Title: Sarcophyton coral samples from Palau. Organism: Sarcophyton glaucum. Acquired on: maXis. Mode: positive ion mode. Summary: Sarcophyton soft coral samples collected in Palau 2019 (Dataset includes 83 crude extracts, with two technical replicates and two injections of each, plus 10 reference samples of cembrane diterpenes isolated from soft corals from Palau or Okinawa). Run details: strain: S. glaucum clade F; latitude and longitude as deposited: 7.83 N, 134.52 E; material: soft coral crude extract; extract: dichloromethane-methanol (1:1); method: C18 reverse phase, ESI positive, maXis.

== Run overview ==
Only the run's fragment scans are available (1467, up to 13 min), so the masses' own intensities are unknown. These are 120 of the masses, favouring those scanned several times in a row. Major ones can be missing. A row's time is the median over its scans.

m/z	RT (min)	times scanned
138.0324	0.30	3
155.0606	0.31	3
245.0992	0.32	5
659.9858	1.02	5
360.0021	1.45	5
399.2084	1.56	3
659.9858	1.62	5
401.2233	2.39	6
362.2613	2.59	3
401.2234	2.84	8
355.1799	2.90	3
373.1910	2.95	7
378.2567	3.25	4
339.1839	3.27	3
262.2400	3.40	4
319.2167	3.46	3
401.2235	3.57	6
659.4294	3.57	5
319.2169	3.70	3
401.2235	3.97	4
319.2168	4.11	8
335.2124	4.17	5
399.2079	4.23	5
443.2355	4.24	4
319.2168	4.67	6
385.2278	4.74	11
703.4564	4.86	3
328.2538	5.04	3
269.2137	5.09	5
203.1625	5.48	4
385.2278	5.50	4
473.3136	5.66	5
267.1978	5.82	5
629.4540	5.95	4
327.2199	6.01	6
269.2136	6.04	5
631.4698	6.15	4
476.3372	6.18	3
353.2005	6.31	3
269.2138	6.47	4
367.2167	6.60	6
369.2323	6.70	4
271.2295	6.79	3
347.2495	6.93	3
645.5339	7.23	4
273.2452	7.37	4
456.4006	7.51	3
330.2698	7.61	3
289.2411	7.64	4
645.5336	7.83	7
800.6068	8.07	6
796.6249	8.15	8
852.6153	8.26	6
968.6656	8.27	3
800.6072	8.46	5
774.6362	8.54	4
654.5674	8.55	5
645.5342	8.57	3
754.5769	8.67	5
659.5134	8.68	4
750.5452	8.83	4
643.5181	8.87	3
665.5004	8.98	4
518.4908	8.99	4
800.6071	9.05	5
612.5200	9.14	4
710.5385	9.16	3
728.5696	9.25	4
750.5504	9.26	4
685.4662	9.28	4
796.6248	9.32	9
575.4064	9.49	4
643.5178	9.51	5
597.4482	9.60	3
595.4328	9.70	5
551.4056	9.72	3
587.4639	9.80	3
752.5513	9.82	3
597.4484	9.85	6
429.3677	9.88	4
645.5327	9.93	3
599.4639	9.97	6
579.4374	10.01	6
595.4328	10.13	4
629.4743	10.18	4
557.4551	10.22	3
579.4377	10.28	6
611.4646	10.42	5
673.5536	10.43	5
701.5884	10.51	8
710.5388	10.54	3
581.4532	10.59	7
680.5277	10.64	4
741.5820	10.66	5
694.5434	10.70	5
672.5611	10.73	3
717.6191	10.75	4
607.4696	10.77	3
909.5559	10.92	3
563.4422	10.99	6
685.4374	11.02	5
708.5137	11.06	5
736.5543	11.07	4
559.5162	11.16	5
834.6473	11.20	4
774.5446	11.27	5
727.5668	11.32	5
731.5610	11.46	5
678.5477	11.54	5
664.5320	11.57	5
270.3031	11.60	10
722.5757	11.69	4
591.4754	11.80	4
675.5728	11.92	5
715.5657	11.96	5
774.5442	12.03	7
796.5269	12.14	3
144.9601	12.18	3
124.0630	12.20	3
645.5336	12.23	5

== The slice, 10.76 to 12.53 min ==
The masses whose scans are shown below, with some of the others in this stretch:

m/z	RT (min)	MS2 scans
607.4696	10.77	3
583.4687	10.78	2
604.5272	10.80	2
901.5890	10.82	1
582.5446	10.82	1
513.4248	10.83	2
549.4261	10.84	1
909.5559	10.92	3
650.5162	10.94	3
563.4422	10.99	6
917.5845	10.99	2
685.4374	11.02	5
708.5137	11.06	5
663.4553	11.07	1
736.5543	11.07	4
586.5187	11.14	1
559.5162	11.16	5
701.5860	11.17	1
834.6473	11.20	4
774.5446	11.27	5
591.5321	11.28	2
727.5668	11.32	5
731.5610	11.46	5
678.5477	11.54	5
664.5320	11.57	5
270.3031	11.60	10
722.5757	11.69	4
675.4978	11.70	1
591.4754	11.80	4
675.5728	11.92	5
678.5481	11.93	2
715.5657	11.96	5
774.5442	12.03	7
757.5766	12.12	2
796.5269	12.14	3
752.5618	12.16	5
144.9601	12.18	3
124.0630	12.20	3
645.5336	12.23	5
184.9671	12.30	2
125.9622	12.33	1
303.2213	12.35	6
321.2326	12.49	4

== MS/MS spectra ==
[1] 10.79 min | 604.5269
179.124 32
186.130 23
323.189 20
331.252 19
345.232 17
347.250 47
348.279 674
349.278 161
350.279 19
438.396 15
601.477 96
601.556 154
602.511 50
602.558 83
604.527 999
Tentative composition C36H71NNaO4+. This ion alone may not settle the call.

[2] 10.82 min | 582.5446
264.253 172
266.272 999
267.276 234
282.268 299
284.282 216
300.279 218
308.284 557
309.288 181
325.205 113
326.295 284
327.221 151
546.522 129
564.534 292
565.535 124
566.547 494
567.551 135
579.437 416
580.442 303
Tentative composition C36H72NO4+. This scan alone may not settle the call. Some main peaks are unassigned, so the spectrum may be mixed.

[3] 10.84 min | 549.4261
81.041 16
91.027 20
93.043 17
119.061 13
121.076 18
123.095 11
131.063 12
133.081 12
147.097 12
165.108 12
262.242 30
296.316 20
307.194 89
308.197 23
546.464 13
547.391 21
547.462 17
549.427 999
No annotation.

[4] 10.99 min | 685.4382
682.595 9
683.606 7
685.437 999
Composition C42H63NaO4P+; not identified further. This ion alone may not settle the call.

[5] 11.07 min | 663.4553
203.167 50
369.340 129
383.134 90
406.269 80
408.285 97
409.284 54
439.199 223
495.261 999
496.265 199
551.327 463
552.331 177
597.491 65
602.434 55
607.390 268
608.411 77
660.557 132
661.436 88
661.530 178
Composition C42H64O4P+; not identified further.

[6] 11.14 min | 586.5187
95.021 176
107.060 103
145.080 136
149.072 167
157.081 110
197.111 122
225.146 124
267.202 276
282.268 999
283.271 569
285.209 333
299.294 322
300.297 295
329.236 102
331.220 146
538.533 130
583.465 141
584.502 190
No annotation.

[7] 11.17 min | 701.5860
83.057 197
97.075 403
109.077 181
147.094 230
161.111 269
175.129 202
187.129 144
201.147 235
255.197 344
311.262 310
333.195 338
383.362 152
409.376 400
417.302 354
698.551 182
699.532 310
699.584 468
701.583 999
By mass alone: 109.077 C6H9N2+.

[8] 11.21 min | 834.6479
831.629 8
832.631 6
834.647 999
Tentative composition C47H89NNaO9+. This ion alone may not settle the call.

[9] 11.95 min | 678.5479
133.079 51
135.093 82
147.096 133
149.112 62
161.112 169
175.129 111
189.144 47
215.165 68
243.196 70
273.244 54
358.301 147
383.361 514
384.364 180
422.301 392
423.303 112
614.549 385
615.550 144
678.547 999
Unassigned.

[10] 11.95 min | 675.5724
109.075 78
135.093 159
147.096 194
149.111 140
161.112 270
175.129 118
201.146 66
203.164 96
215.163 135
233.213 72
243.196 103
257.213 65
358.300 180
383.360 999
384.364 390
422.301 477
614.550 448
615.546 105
Unassigned.

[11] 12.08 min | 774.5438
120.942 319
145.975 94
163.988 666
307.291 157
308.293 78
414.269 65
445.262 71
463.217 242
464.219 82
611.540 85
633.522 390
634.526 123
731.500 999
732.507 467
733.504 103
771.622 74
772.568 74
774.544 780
A weak lead: PE O-38:5, C43H78NO7P, [M+Na]+. This ion alone may not settle the call.
Annotated peaks:
611.540 C41H71O3+
731.500 C41H73NaO7P+
732.507 C41H74NaO7P+•
774.544 precursor

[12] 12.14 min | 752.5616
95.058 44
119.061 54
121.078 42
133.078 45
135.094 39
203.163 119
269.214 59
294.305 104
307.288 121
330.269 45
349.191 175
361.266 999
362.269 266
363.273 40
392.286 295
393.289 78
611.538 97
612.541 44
A weak lead: PE O-38:5, C43H78NO7P, [M+H]+. This scan alone may not settle the call.
Annotated peaks:
611.538 C41H71O3+

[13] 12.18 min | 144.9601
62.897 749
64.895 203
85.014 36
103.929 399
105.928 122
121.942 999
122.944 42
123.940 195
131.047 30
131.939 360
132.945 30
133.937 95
Likely inorganic or metal-containing ion.

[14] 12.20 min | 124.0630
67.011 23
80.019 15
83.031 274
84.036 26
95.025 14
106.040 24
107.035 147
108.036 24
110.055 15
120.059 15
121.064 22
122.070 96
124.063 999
Losses from the precursor: NH3 to 107.035. By mass alone: 107.035 C4H3N4+.

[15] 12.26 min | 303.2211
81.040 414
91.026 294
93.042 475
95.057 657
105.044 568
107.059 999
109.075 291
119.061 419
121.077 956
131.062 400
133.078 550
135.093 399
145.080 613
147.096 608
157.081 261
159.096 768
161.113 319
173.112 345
Unknown.

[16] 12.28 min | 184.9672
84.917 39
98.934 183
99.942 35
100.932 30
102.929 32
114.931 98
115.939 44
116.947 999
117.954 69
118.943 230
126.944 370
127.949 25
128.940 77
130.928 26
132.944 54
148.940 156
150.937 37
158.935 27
Likely inorganic or metal-containing ion.

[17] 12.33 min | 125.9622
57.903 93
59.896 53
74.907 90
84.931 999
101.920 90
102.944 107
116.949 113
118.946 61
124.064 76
Likely inorganic or metal-containing ion.

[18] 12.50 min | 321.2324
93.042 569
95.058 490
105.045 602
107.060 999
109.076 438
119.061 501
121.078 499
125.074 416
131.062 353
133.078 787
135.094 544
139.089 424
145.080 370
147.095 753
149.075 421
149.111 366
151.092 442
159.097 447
By mass alone: 119.061 C7H7N2+, 109.076 C6H9N2+, 105.045 C6H5N2+.

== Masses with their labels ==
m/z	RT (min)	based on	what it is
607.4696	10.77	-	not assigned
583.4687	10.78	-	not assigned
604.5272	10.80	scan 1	tentatively C36H71NNaO4+
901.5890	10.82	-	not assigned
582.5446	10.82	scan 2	tentatively C36H72NO4+ (the spectrum may be mixed)
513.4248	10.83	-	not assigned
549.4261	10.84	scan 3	not assigned
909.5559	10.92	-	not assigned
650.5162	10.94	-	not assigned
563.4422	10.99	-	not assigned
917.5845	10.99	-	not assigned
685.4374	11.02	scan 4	probably C42H63NaO4P+
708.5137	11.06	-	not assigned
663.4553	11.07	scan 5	probably C42H64O4P+
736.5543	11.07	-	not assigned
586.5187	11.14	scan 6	not assigned
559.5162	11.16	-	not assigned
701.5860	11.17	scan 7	not assigned
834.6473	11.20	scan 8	tentatively C47H89NNaO9+
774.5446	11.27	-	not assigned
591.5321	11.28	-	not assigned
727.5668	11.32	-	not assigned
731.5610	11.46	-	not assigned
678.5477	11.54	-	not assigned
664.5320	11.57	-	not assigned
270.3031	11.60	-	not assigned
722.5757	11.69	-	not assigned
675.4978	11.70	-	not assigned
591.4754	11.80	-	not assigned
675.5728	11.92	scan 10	not assigned
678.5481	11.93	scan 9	not assigned
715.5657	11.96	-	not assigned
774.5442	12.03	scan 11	tentatively PE O-38:5, C43H78NO7P [M+Na]+
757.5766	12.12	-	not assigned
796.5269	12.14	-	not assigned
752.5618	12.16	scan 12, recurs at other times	tentatively PE O-38:5, C43H78NO7P [M+H]+ (perhaps background, or a peak's tail)
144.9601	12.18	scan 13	probably an inorganic or metal-containing ion
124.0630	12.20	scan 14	not assigned
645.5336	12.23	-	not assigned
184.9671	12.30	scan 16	probably an inorganic or metal-containing ion
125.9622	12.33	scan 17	probably an inorganic or metal-containing ion
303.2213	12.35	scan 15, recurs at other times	not assigned (perhaps background, or a peak's tail)
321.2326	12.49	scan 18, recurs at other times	not assigned (perhaps background, or a peak's tail)